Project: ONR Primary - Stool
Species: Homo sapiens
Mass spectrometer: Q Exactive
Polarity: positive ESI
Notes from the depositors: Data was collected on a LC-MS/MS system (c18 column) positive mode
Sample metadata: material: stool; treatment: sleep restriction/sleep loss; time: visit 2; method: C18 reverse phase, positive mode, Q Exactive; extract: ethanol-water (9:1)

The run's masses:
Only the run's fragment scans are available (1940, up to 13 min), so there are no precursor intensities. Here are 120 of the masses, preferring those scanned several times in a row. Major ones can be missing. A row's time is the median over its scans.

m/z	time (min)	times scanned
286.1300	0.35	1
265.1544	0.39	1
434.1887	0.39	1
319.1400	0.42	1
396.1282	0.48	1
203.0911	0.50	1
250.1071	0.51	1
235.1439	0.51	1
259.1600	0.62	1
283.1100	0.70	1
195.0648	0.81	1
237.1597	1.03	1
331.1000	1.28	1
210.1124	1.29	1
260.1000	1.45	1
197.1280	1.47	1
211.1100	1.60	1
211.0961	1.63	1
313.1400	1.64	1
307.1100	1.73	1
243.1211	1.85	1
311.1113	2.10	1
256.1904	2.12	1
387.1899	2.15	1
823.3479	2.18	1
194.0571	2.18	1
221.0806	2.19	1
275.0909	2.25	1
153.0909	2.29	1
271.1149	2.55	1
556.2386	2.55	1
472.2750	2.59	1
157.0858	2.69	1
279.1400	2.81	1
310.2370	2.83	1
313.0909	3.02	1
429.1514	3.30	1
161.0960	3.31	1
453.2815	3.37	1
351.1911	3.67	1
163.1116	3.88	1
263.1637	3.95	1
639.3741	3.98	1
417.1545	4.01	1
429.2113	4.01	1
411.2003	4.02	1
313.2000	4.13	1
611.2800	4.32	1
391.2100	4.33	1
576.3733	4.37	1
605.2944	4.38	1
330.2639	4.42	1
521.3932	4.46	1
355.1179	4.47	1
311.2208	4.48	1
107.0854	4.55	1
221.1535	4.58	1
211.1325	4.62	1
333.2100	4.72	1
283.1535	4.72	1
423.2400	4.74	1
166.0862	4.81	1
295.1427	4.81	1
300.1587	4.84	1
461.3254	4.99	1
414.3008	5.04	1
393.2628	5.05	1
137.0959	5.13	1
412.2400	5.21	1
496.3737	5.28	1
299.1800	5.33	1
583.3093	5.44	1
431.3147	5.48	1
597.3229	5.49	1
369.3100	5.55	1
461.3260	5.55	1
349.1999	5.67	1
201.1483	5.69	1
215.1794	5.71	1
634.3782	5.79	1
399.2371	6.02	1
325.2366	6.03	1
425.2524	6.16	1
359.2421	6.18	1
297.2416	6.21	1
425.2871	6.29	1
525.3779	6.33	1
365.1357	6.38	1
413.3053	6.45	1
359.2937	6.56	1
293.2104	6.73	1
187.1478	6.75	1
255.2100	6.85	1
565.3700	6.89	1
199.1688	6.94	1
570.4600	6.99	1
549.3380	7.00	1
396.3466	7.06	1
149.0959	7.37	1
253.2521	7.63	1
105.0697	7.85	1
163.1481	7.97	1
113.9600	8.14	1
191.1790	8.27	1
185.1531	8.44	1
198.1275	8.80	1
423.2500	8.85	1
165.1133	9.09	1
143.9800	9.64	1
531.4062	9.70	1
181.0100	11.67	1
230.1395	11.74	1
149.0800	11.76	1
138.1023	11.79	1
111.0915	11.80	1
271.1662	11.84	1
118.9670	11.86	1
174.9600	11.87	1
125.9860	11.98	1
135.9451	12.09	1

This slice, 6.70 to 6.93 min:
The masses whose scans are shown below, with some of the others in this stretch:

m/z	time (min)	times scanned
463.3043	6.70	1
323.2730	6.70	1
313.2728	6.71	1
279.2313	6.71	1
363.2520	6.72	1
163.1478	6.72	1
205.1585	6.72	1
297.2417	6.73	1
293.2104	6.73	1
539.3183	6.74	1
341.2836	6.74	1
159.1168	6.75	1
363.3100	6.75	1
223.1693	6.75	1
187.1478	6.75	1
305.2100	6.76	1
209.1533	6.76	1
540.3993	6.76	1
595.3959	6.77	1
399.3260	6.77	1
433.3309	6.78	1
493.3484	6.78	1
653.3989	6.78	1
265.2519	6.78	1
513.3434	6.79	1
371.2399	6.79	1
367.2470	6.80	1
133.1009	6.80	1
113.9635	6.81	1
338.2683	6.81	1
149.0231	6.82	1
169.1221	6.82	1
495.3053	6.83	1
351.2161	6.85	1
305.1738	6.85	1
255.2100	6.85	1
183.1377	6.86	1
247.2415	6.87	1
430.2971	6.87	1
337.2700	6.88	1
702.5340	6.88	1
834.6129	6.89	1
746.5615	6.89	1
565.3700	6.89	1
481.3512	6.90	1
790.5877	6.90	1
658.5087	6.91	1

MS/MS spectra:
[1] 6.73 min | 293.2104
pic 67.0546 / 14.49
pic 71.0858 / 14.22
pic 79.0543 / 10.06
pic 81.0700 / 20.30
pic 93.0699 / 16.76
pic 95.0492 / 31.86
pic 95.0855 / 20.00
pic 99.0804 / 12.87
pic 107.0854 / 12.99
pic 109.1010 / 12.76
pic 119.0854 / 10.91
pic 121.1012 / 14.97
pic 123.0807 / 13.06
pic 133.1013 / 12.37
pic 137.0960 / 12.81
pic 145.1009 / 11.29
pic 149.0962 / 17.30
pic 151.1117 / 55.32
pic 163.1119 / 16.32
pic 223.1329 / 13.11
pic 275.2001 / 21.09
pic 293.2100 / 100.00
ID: Ion formula C18H29O3+; adduct and structure open. Confidence 1.00.
Peaks: m/z 67.0546 C5H7+; m/z 71.0858 C5H11+; m/z 79.0543 C6H7+; m/z 81.0700 C6H9+; m/z 93.0699 C7H9+; m/z 95.0492 C6H7O+; m/z 95.0855 C7H11+; m/z 99.0804 C6H11O+; m/z 107.0854 C8H11+; m/z 109.1010 C8H13+; m/z 119.0854 C9H11+; m/z 123.0807 C8H11O+; m/z 133.1013 C10H13+; m/z 137.0960 C9H13O+; m/z 145.1009 C11H13+; m/z 149.0962 C10H13O+; m/z 151.1117 C10H15O+; m/z 163.1119 C11H15O+; m/z 223.1329 C13H19O3+; m/z 275.2001 C18H27O2+; m/z 293.2100 precursor

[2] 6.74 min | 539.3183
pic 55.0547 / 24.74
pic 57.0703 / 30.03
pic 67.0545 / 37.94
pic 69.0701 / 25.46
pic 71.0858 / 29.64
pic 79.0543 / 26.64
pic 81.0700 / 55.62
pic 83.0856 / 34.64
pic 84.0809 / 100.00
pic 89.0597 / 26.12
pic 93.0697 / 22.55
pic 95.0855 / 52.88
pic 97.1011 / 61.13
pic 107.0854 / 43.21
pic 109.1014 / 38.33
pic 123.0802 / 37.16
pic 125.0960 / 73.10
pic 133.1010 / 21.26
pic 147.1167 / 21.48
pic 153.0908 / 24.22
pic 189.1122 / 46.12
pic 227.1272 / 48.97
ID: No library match. No formula scored well. Small ions: 147.1167 C11H15+, 133.1010 C10H13+, 125.0960 C8H13O+, 123.0802 C8H11O+, 109.1014 C8H13+, 107.0854 C8H11+, 97.1011 C7H13+, 95.0855 C7H11+, 93.0697 C7H9+, 89.0597 C4H9O2+, 84.0809 C5H10N+, 83.0856 C6H11+, 81.0700 C6H9+, 79.0543 C6H7+, 71.0858 C5H11+, 69.0701 C5H9+, 67.0545 C5H7+, 57.0703 C4H9+, 55.0547 C4H7+.

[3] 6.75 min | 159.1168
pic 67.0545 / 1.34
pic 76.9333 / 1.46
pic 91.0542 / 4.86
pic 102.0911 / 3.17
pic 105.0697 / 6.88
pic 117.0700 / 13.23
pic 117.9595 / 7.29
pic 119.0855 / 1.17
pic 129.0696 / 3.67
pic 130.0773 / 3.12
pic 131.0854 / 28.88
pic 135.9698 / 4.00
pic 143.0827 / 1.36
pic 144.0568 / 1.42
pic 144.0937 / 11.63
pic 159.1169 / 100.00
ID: Ion formula C12H15+; adduct and structure open. Confidence 1.00.
Peaks: m/z 67.0545 C5H7+; m/z 91.0542 C7H7+; m/z 105.0697 C8H9+; m/z 117.0700 C9H9+; m/z 119.0855 C9H11+; m/z 129.0696 C10H9+; m/z 130.0773 C10H10+•; m/z 131.0854 C10H11+; m/z 144.0937 C11H12+•; m/z 159.1169 precursor

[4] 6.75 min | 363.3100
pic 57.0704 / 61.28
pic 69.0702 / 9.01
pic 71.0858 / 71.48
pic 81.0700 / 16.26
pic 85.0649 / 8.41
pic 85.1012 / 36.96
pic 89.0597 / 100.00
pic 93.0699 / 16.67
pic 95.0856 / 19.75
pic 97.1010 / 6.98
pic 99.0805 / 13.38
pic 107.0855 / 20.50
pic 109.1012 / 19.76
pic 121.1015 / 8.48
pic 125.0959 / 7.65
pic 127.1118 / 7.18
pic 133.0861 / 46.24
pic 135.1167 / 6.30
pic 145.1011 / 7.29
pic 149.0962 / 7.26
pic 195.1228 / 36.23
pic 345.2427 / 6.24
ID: Tentatively 3,6,9,12-Tetraoxatetracosan-1-ol, CCCCCCCCCCCCOCCOCCOCCOCCO or a related isomer (C20H42O5, [M+H]+). Confidence 0.63.
Peaks: m/z 57.0704 C4H9+; m/z 69.0702 C5H9+; m/z 71.0858 C5H11+; m/z 81.0700 C6H9+; m/z 85.0649 C5H9O+; m/z 85.1012 C6H13+; m/z 93.0699 C7H9+; m/z 95.0856 C7H11+; m/z 97.1010 C7H13+; m/z 99.0805 C6H11O+; m/z 107.0855 C8H11+; m/z 109.1012 C8H13+; m/z 125.0959 C8H13O+; m/z 127.1118 C8H15O+; m/z 135.1167 C10H15+; m/z 145.1011 C11H13+; m/z 149.0962 C10H13O+; m/z 195.1228 C8H19O5+

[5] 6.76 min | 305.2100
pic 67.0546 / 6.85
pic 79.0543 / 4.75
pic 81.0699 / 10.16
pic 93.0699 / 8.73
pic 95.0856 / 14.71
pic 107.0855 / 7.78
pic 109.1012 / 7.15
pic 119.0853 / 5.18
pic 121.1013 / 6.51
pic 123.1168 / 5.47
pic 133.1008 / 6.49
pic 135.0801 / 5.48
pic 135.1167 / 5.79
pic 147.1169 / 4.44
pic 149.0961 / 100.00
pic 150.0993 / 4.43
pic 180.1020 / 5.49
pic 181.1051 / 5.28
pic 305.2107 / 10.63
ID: Best ion formula, uncertain: C19H29O3+. Confidence 0.78.
Peaks: m/z 67.0546 C5H7+; m/z 79.0543 C6H7+; m/z 81.0699 C6H9+; m/z 93.0699 C7H9+; m/z 95.0856 C7H11+; m/z 107.0855 C8H11+; m/z 109.1012 C8H13+; m/z 119.0853 C9H11+; m/z 123.1168 C9H15+; m/z 133.1008 C10H13+; m/z 135.0801 C9H11O+; m/z 135.1167 C10H15+; m/z 147.1169 C11H15+; m/z 149.0961 C10H13O+; m/z 305.2107 precursor

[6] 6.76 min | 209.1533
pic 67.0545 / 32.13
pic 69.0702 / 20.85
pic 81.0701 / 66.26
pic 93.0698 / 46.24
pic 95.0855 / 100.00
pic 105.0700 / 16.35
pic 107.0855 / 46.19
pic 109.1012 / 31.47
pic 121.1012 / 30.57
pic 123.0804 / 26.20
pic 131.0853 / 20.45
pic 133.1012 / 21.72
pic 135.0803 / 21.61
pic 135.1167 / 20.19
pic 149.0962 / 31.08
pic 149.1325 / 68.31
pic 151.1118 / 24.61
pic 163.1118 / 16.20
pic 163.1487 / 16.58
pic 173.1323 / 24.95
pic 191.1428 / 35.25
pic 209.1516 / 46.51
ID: Ion formula C13H21O2+; adduct and structure open. Confidence 1.00.
Peaks: m/z 67.0545 C5H7+; m/z 69.0702 C5H9+; m/z 81.0701 C6H9+; m/z 93.0698 C7H9+; m/z 95.0855 C7H11+; m/z 105.0700 C8H9+; m/z 107.0855 C8H11+; m/z 109.1012 C8H13+; m/z 123.0804 C8H11O+; m/z 131.0853 C10H11+; m/z 133.1012 C10H13+; m/z 135.0803 C9H11O+; m/z 135.1167 C10H15+; m/z 149.0962 C10H13O+; m/z 149.1325 C11H17+; m/z 151.1118 C10H15O+; m/z 163.1118 C11H15O+; m/z 163.1487 C12H19+; m/z 173.1323 C13H17+; m/z 191.1428 C13H19O+; m/z 209.1516 precursor

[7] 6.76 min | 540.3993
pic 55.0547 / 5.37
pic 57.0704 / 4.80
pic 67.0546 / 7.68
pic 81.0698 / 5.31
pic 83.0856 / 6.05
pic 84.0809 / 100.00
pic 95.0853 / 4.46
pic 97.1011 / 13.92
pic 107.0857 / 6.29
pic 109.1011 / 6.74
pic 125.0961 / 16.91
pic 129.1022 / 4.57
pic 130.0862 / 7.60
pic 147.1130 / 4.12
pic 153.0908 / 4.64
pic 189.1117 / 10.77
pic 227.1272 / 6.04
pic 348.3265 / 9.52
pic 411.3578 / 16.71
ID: Likely formula C29H53N3O6 ([M+H]+, ion C29H54N3O6+). Confidence 0.94. Class: Carboxylic acids and derivatives.
Ranked candidates for C29H53N3O6 [M+H]+: CCCCCCCCC=CCCCCCCCC(=O)NCCCCC(NC(=O)CCC(N)C(=O)O)C(=O)O (in silico) 0.07; CCCCCCCCC=CCCCCCCCC(=O)NC(CCC(=O)NCCCCC(N)C(=O)O)C(=O)O (in silico) 0.04; other 0.89
Peaks: m/z 55.0547 C4H7+; m/z 57.0704 C4H9+; m/z 67.0546 C5H7+; m/z 81.0698 C6H9+; m/z 83.0856 C6H11+; m/z 84.0809 C5H10N+; m/z 95.0853 C7H11+; m/z 97.1011 C7H13+; m/z 107.0857 C8H11+; m/z 109.1011 C8H13+; m/z 125.0961 C8H13O+; m/z 129.1022 C6H13N2O+; m/z 130.0862 C6H12NO2+; m/z 147.1130 C6H15N2O2+; m/z 153.0908 C9H13O2+; m/z 189.1117 C9H17O4+; m/z 227.1272 C12H19O4+; m/z 348.3265 C23H42NO+; m/z 411.3578 C24H47N2O3+

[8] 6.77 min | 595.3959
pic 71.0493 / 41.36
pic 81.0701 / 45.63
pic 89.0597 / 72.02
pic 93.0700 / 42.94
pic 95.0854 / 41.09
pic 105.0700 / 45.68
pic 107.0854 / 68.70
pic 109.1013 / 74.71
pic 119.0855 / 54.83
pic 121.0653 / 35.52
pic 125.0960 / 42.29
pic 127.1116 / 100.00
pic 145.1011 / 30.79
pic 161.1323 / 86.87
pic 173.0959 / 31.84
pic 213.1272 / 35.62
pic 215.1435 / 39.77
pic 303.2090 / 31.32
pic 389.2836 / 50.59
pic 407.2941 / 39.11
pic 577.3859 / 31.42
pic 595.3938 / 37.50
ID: Best ion formula, uncertain: C37H55O6+. A better scan would help confirm this. Confidence 0.73.
Peaks: m/z 71.0493 C4H7O+; m/z 81.0701 C6H9+; m/z 93.0700 C7H9+; m/z 95.0854 C7H11+; m/z 105.0700 C8H9+; m/z 107.0854 C8H11+; m/z 109.1013 C8H13+; m/z 119.0855 C9H11+; m/z 121.0653 C8H9O+; m/z 125.0960 C8H13O+; m/z 127.1116 C8H15O+; m/z 145.1011 C11H13+; m/z 161.1323 C12H17+; m/z 173.0959 C12H13O+; m/z 213.1272 C15H17O+; m/z 215.1435 C15H19O+; m/z 389.2836 C28H37O+; m/z 407.2941 C28H39O2+; m/z 595.3938 precursor

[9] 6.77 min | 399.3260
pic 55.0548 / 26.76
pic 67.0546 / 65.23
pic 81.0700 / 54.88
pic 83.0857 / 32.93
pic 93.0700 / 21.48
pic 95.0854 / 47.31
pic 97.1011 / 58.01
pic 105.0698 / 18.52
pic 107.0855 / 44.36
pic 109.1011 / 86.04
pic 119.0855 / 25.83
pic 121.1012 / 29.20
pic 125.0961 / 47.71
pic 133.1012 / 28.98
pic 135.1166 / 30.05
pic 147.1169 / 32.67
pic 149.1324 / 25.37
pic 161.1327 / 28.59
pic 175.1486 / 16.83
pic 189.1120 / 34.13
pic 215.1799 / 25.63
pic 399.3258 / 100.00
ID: Ion formula C27H43O2+; adduct and structure open. Confidence 1.00. Class: Steroids and steroid derivatives.
Peaks: m/z 55.0548 C4H7+; m/z 67.0546 C5H7+; m/z 81.0700 C6H9+; m/z 83.0857 C6H11+; m/z 93.0700 C7H9+; m/z 95.0854 C7H11+; m/z 97.1011 C7H13+; m/z 105.0698 C8H9+; m/z 107.0855 C8H11+; m/z 109.1011 C8H13+; m/z 119.0855 C9H11+; m/z 125.0961 C8H13O+; m/z 133.1012 C10H13+; m/z 135.1166 C10H15+; m/z 147.1169 C11H15+; m/z 149.1324 C11H17+; m/z 161.1327 C12H17+; m/z 175.1486 C13H19+; m/z 215.1799 C16H23+; m/z 399.3258 precursor

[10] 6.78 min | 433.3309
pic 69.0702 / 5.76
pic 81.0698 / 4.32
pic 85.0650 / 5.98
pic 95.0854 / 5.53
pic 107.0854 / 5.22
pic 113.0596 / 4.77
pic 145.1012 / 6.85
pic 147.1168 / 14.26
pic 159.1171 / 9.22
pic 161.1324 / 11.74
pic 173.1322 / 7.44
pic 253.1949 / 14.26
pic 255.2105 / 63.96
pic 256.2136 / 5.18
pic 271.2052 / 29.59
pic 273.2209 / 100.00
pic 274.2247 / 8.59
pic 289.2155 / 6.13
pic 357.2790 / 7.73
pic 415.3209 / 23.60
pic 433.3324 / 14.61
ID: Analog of Tigogenin (CC1CCC2(OC1)OC1CC3C4CCC5CC(O)CCC5(C)C4CCC3(C)C1C2C); mass difference +15.9949, +O. Formula C27H44O4, [M+H]+. The link is tentative.
Peaks: m/z 69.0702 C5H9+; m/z 81.0698 C6H9+; m/z 85.0650 C5H9O+; m/z 95.0854 C7H11+; m/z 107.0854 C8H11+; m/z 145.1012 C11H13+; m/z 147.1168 C11H15+; m/z 159.1171 C12H15+; m/z 161.1324 C12H17+; m/z 173.1322 C13H17+; m/z 255.2105 C19H27+; m/z 271.2052 C19H27O+; m/z 273.2209 C19H29O+; m/z 289.2155 C19H29O2+; m/z 433.3324 precursor

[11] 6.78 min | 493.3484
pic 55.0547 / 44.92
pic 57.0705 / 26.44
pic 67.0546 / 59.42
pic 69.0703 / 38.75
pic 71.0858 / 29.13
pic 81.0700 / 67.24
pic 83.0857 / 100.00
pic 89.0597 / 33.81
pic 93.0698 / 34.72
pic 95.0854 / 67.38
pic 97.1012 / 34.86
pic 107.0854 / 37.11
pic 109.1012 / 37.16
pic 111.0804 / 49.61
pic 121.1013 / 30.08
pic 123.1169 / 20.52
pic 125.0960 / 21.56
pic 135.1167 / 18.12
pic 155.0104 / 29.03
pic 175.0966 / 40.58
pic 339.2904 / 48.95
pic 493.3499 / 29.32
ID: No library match. Ranked ion formulas (unconfirmed): C24H49N2O8+ 0.30. Small ions: 135.1167 C10H15+, 125.0960 C8H13O+, 123.1169 C9H15+, 111.0804 C7H11O+, 109.1012 C8H13+, 107.0854 C8H11+, 97.1012 C7H13+, 95.0854 C7H11+, 93.0698 C7H9+, 89.0597 C4H9O2+, 83.0857 C6H11+, 81.0700 C6H9+, 71.0858 C5H11+, 69.0703 C5H9+, 67.0546 C5H7+, 57.0705 C4H9+, 55.0547 C4H7+.

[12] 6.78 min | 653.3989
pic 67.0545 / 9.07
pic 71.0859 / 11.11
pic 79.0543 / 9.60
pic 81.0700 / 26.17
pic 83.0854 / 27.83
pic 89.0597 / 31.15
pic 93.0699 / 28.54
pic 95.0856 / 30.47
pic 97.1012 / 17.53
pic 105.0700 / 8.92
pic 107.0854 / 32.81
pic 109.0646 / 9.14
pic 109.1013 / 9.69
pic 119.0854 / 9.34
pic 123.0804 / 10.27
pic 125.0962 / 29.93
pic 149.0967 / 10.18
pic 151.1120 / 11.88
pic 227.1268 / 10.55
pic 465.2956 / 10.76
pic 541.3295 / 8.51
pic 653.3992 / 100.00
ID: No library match. Ranked ion formulas (unconfirmed): C34H57N2O10+ 0.43. Small ions: 151.1120 C10H15O+, 125.0962 C8H13O+, 123.0804 C8H11O+, 119.0854 C9H11+, 109.1013 C8H13+, 109.0646 C7H9O+, 107.0854 C8H11+, 105.0700 C8H9+, 97.1012 C7H13+, 95.0856 C7H11+, 93.0699 C7H9+, 89.0597 C4H9O2+, 83.0854 C6H11+, 81.0700 C6H9+, 79.0543 C6H7+, 71.0859 C5H11+, 67.0545 C5H7+.

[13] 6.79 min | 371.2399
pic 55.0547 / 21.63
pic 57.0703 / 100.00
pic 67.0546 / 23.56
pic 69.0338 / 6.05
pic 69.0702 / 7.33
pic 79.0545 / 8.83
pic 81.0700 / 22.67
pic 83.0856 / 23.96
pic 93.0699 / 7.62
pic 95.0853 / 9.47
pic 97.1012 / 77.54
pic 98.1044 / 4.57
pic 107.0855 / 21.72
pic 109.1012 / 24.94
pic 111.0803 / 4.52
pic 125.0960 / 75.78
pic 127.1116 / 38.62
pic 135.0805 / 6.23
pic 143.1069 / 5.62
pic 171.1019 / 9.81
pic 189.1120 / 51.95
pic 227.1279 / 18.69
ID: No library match. No formula scored well. Small ions: 171.1019 C9H15O3+, 143.1069 C8H15O2+, 135.0805 C9H11O+, 127.1116 C8H15O+, 125.0960 C8H13O+, 109.1012 C8H13+, 107.0855 C8H11+, 97.1012 C7H13+, 95.0853 C7H11+, 93.0699 C7H9+, 83.0856 C6H11+, 81.0700 C6H9+, 79.0545 C6H7+, 69.0702 C5H9+, 69.0338 C4H5O+, 67.0546 C5H7+, 57.0703 C4H9+, 55.0547 C4H7+.

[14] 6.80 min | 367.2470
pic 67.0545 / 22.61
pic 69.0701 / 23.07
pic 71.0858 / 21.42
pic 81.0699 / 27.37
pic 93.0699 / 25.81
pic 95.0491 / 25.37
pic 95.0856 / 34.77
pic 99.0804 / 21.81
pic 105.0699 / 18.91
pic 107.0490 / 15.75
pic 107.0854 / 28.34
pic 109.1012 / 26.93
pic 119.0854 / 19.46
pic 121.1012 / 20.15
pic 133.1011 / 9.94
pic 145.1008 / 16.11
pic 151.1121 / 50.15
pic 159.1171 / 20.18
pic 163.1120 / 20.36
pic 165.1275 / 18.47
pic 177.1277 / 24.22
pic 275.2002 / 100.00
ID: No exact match. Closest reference: FA 18:2;O3 ([M+H-H2O]+ 311.2217), shifted by +56.0262 (+C3H4O). Ion formula C21H35O5+. Treat the relationship as a lead only.
Peaks: m/z 67.0545 C5H7+; m/z 69.0701 C5H9+; m/z 81.0699 C6H9+; m/z 93.0699 C7H9+; m/z 95.0491 C6H7O+; m/z 95.0856 C7H11+; m/z 105.0699 C8H9+; m/z 107.0854 C8H11+; m/z 109.1012 C8H13+; m/z 119.0854 C9H11+; m/z 133.1011 C10H13+; m/z 145.1008 C11H13+; m/z 151.1121 C10H15O+; m/z 159.1171 C12H15+; m/z 163.1120 C11H15O+; m/z 165.1275 C11H17O+; m/z 177.1277 C12H17O+; m/z 275.2002 C18H27O2+

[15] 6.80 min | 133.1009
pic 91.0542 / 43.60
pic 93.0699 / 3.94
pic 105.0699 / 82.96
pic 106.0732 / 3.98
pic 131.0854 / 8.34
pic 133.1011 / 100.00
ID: Ion formula C10H13+; adduct and structure open. Confidence 1.00.
Peaks: m/z 91.0542 C7H7+; m/z 93.0699 C7H9+; m/z 105.0699 C8H9+; m/z 133.1011 precursor

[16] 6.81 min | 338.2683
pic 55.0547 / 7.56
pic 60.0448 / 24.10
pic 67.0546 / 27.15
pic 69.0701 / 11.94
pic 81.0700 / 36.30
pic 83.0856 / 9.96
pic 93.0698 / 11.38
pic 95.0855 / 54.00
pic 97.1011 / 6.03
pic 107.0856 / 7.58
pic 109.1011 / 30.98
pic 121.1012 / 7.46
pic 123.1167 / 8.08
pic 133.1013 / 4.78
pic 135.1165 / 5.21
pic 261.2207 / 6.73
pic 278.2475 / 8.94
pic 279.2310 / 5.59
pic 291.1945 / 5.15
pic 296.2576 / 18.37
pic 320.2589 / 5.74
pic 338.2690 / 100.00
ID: Ion formula C20H36NO3+; adduct and structure open. Confidence 1.00.
Peaks: m/z 55.0547 C4H7+; m/z 60.0448 C2H6NO+; m/z 67.0546 C5H7+; m/z 69.0701 C5H9+; m/z 81.0700 C6H9+; m/z 83.0856 C6H11+; m/z 93.0698 C7H9+; m/z 95.0855 C7H11+; m/z 97.1011 C7H13+; m/z 107.0856 C8H11+; m/z 109.1011 C8H13+; m/z 123.1167 C9H15+; m/z 133.1013 C10H13+; m/z 135.1165 C10H15+; m/z 261.2207 C18H29O+; m/z 278.2475 C18H32NO+; m/z 279.2310 C18H31O2+; m/z 296.2576 C18H34NO2+; m/z 320.2589 C20H34NO2+; m/z 338.2690 precursor

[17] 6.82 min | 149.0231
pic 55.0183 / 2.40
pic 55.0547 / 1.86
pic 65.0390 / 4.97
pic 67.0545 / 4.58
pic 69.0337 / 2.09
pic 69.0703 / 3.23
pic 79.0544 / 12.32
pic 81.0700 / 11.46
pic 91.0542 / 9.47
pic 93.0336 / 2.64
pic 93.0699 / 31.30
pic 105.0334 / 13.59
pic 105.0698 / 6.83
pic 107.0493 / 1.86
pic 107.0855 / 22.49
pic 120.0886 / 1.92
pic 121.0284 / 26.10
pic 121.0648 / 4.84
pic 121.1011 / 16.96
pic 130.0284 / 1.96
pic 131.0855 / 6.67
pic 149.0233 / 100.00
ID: Ion formula C8H5O3+; adduct and structure open. A better scan would help confirm this.

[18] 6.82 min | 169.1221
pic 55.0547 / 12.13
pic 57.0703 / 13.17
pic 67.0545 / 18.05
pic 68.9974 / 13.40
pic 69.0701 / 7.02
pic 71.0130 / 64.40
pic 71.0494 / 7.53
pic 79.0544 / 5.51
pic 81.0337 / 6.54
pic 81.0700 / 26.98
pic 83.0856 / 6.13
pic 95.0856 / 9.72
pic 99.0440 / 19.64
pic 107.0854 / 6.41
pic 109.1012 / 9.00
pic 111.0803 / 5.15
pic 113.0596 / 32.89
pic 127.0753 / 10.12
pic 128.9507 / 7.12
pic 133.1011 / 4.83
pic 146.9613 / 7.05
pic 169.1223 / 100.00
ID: Ion formula C10H17O2+; adduct and structure open. Confidence 1.00.
Peaks: m/z 55.0547 C4H7+; m/z 57.0703 C4H9+; m/z 67.0545 C5H7+; m/z 68.9974 C3HO2+; m/z 69.0701 C5H9+; m/z 71.0130 C3H3O2+; m/z 71.0494 C4H7O+; m/z 79.0544 C6H7+; m/z 81.0337 C5H5O+; m/z 81.0700 C6H9+; m/z 83.0856 C6H11+; m/z 95.0856 C7H11+; m/z 99.0440 C5H7O2+; m/z 107.0854 C8H11+; m/z 109.1012 C8H13+; m/z 111.0803 C7H11O+; m/z 113.0596 C6H9O2+; m/z 127.0753 C7H11O2+; m/z 133.1011 C10H13+; m/z 169.1223 precursor

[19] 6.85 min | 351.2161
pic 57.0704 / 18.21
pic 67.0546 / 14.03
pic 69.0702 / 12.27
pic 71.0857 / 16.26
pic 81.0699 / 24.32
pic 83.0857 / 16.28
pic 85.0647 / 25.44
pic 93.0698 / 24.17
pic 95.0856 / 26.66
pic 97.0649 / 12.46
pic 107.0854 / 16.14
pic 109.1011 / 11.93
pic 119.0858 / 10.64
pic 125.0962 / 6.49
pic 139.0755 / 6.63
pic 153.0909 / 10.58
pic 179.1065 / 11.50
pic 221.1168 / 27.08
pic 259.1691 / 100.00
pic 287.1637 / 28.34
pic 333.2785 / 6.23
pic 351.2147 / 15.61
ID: Ion formula C20H31O5+; adduct and structure open. Confidence 0.99.
Peaks: m/z 57.0704 C4H9+; m/z 67.0546 C5H7+; m/z 69.0702 C5H9+; m/z 71.0857 C5H11+; m/z 81.0699 C6H9+; m/z 83.0857 C6H11+; m/z 85.0647 C5H9O+; m/z 93.0698 C7H9+; m/z 95.0856 C7H11+; m/z 97.0649 C6H9O+; m/z 107.0854 C8H11+; m/z 109.1011 C8H13+; m/z 119.0858 C9H11+; m/z 125.0962 C8H13O+; m/z 139.0755 C8H11O2+; m/z 153.0909 C9H13O2+; m/z 179.1065 C11H15O2+; m/z 221.1168 C13H17O3+; m/z 259.1691 C17H23O2+; m/z 287.1637 C18H23O3+; m/z 351.2147 precursor

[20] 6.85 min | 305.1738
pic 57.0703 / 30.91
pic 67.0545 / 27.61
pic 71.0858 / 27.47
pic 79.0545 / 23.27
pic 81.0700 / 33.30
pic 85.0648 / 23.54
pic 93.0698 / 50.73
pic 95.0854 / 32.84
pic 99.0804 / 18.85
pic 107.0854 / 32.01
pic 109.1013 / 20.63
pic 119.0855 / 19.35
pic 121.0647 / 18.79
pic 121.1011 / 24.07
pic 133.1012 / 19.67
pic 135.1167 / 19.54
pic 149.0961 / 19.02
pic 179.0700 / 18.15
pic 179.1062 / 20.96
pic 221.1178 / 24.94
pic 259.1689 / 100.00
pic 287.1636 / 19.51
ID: Ion formula C18H25O4+; adduct and structure open. Confidence 0.97.
Peaks: m/z 57.0703 C4H9+; m/z 67.0545 C5H7+; m/z 71.0858 C5H11+; m/z 79.0545 C6H7+; m/z 81.0700 C6H9+; m/z 85.0648 C5H9O+; m/z 93.0698 C7H9+; m/z 95.0854 C7H11+; m/z 99.0804 C6H11O+; m/z 107.0854 C8H11+; m/z 109.1013 C8H13+; m/z 119.0855 C9H11+; m/z 121.0647 C8H9O+; m/z 133.1012 C10H13+; m/z 135.1167 C10H15+; m/z 149.0961 C10H13O+; m/z 179.0700 C10H11O3+; m/z 179.1062 C11H15O2+; m/z 221.1178 C13H17O3+; m/z 259.1689 C17H23O2+; m/z 287.1636 C18H23O3+

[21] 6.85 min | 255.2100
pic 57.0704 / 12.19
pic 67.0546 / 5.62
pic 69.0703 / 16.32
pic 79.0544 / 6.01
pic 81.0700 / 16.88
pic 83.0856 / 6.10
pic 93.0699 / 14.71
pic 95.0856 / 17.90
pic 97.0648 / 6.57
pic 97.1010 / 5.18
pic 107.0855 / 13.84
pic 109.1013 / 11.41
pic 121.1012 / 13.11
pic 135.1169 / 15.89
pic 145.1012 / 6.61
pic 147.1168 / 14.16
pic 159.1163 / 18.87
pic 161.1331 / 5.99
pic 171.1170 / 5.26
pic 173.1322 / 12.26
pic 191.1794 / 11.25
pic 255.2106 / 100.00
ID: Ion formula C19H27+; adduct and structure open. Confidence 1.00.
Peaks: m/z 57.0704 C4H9+; m/z 67.0546 C5H7+; m/z 69.0703 C5H9+; m/z 79.0544 C6H7+; m/z 81.0700 C6H9+; m/z 83.0856 C6H11+; m/z 93.0699 C7H9+; m/z 95.0856 C7H11+; m/z 97.1010 C7H13+; m/z 107.0855 C8H11+; m/z 109.1013 C8H13+; m/z 135.1169 C10H15+; m/z 145.1012 C11H13+; m/z 147.1168 C11H15+; m/z 159.1163 C12H15+; m/z 161.1331 C12H17+; m/z 171.1170 C13H15+; m/z 173.1322 C13H17+; m/z 191.1794 C14H23+; m/z 255.2106 precursor

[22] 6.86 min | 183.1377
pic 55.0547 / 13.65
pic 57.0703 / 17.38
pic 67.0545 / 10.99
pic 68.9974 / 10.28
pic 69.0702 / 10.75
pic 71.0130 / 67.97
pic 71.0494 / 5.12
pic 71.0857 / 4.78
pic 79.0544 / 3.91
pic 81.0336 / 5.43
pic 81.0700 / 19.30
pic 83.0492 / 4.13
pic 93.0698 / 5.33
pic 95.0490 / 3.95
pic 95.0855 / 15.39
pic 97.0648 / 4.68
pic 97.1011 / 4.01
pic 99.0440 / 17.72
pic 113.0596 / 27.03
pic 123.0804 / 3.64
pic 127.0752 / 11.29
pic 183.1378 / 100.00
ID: Ion formula C11H19O2+; adduct and structure open. Confidence 1.00.
Peaks: m/z 55.0547 C4H7+; m/z 57.0703 C4H9+; m/z 67.0545 C5H7+; m/z 68.9974 C3HO2+; m/z 69.0702 C5H9+; m/z 71.0130 C3H3O2+; m/z 71.0494 C4H7O+; m/z 71.0857 C5H11+; m/z 79.0544 C6H7+; m/z 81.0336 C5H5O+; m/z 81.0700 C6H9+; m/z 83.0492 C5H7O+; m/z 93.0698 C7H9+; m/z 95.0490 C6H7O+; m/z 95.0855 C7H11+; m/z 97.0648 C6H9O+; m/z 97.1011 C7H13+; m/z 99.0440 C5H7O2+; m/z 113.0596 C6H9O2+; m/z 123.0804 C8H11O+; m/z 127.0752 C7H11O2+; m/z 183.1378 precursor

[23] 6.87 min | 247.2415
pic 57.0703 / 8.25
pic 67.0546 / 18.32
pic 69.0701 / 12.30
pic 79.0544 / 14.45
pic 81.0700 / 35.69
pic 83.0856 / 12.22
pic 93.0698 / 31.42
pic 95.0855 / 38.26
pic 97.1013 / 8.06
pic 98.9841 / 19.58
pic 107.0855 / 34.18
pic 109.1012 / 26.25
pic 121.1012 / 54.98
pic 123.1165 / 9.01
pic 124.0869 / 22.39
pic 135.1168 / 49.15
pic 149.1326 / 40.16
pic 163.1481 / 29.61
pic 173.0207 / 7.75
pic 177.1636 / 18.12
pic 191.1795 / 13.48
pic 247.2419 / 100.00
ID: Ion formula C18H31+; adduct and structure open. Confidence 1.00.
Peaks: m/z 57.0703 C4H9+; m/z 67.0546 C5H7+; m/z 69.0701 C5H9+; m/z 79.0544 C6H7+; m/z 81.0700 C6H9+; m/z 83.0856 C6H11+; m/z 93.0698 C7H9+; m/z 95.0855 C7H11+; m/z 97.1013 C7H13+; m/z 107.0855 C8H11+; m/z 109.1012 C8H13+; m/z 123.1165 C9H15+; m/z 135.1168 C10H15+; m/z 149.1326 C11H17+; m/z 163.1481 C12H19+; m/z 177.1636 C13H21+; m/z 191.1795 C14H23+; m/z 247.2419 precursor

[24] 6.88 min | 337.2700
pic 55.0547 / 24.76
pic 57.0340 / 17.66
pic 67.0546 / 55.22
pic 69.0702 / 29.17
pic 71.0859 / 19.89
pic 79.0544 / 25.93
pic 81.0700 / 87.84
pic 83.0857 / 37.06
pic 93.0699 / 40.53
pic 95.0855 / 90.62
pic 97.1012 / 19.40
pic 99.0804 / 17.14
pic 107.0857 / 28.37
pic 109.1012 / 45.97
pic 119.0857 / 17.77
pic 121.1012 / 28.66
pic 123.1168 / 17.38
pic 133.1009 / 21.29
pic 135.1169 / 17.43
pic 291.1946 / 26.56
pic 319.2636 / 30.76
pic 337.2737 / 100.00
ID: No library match. No formula scored well. Small ions: 135.1169 C10H15+, 133.1009 C10H13+, 123.1168 C9H15+, 119.0857 C9H11+, 109.1012 C8H13+, 107.0857 C8H11+, 99.0804 C6H11O+, 97.1012 C7H13+, 95.0855 C7H11+, 93.0699 C7H9+, 83.0857 C6H11+, 81.0700 C6H9+, 79.0544 C6H7+, 71.0859 C5H11+, 69.0702 C5H9+, 67.0546 C5H7+, 57.0340 C3H5O+, 55.0547 C4H7+.

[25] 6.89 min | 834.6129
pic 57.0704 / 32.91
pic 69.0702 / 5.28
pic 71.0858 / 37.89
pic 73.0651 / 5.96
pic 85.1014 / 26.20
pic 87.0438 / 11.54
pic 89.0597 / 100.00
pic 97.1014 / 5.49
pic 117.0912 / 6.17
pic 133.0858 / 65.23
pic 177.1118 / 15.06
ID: Likely formula C41H84O15 ([M+NH4]+, ion C41H88NO15+). Confidence 0.82. Class: Organooxygen compounds.
Ranked candidates for C41H84O15 [M+NH4]+: CCCCCCCCCCCCCOCCOCCOCCOCCOCCOCCOCCOCCOCCOCCOCCOCCOCCOCCO 0.28; CC(C)CCCCCCCCCCOCCOCCOCCOCCOCCOCCOCCOCCOCCOCCOCCOCCOCCOCCO 0.06; other 0.66
Peaks: m/z 57.0704 C4H9+; m/z 69.0702 C5H9+; m/z 71.0858 C5H11+; m/z 73.0651 C4H9O+; m/z 85.1014 C6H13+; m/z 87.0438 C4H7O2+; m/z 89.0597 C4H9O2+; m/z 97.1014 C7H13+; m/z 117.0912 C6H13O2+; m/z 133.0858 C6H13O3+; m/z 177.1118 C8H17O4+

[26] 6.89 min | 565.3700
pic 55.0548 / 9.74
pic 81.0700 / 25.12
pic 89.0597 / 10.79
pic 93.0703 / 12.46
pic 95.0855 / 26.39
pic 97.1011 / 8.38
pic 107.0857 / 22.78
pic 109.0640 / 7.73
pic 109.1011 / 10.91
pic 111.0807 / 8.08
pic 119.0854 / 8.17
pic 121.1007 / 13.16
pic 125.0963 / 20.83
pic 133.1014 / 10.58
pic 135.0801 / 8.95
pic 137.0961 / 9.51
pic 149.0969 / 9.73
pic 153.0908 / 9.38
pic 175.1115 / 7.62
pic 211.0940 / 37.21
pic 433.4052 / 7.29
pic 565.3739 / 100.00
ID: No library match. Ranked ion formulas (unconfirmed): C30H54NaO8+ 0.18. Small ions: 137.0961 C9H13O+, 135.0801 C9H11O+, 133.1014 C10H13+, 125.0963 C8H13O+, 119.0854 C9H11+, 111.0807 C7H11O+, 109.1011 C8H13+, 107.0857 C8H11+, 97.1011 C7H13+, 95.0855 C7H11+, 93.0703 C7H9+, 89.0597 C4H9O2+, 81.0700 C6H9+.

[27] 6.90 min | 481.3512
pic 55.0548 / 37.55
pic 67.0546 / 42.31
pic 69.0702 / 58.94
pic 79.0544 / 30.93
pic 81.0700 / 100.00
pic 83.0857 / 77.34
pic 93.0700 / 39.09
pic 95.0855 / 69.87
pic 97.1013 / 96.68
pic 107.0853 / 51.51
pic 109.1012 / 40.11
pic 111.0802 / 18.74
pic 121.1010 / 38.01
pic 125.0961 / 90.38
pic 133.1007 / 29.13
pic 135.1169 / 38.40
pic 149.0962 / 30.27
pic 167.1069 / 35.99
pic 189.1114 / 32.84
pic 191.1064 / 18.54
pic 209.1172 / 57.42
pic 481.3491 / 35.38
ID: Best ion formula, uncertain: C28H49O6+. Confidence 0.81.
Peaks: m/z 55.0548 C4H7+; m/z 67.0546 C5H7+; m/z 69.0702 C5H9+; m/z 79.0544 C6H7+; m/z 81.0700 C6H9+; m/z 83.0857 C6H11+; m/z 93.0700 C7H9+; m/z 95.0855 C7H11+; m/z 97.1013 C7H13+; m/z 107.0853 C8H11+; m/z 109.1012 C8H13+; m/z 111.0802 C7H11O+; m/z 125.0961 C8H13O+; m/z 133.1007 C10H13+; m/z 135.1169 C10H15+; m/z 149.0962 C10H13O+; m/z 167.1069 C10H15O2+; m/z 189.1114 C9H17O4+; m/z 191.1064 C12H15O2+; m/z 209.1172 C12H17O3+; m/z 481.3491 precursor

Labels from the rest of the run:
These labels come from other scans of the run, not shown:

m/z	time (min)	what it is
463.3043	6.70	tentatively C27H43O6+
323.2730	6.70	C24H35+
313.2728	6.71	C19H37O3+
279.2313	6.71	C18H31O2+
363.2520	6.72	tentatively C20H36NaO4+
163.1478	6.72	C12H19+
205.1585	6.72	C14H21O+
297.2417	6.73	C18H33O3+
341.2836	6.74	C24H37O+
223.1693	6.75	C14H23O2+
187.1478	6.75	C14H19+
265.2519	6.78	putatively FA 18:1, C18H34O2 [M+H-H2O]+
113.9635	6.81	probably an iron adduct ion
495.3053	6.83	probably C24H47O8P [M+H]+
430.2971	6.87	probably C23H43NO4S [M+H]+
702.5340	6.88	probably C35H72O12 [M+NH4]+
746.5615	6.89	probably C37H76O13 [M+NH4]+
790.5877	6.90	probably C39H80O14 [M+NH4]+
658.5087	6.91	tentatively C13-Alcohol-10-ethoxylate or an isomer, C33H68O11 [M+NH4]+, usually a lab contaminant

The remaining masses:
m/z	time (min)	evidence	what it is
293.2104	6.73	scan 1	C18H29O3+
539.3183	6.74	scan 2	unassigned
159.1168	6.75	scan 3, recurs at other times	C12H15+ (perhaps background, or a peak's tail)
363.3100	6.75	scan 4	tentatively 3,6,9,12-Tetraoxatetracosan-1-ol or an isomer, C20H42O5 [M+H]+, usually a lab contaminant
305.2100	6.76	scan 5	tentatively C19H29O3+
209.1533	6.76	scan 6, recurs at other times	C13H21O2+ (perhaps background, or a peak's tail)
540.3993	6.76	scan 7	probably C29H53N3O6 [M+H]+
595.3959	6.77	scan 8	tentatively C37H55O6+
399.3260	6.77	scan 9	C27H43O2+
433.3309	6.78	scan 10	probably C27H44O4 [M+H]+
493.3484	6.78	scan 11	unassigned
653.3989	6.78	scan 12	unassigned
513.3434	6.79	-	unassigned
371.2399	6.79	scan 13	unassigned
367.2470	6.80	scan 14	C21H35O5+
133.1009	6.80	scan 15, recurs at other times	C10H13+ (perhaps background, or a peak's tail)
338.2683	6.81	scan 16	C20H36NO3+
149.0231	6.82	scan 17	probably C8H5O3+
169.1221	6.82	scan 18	C10H17O2+
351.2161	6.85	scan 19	C20H31O5+
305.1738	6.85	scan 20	C18H25O4+
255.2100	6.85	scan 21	C19H27+
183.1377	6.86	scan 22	C11H19O2+
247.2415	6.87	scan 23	C18H31+
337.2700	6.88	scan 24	unassigned
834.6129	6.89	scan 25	probably C41H84O15 [M+NH4]+
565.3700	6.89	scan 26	unassigned
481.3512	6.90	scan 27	tentatively C28H49O6+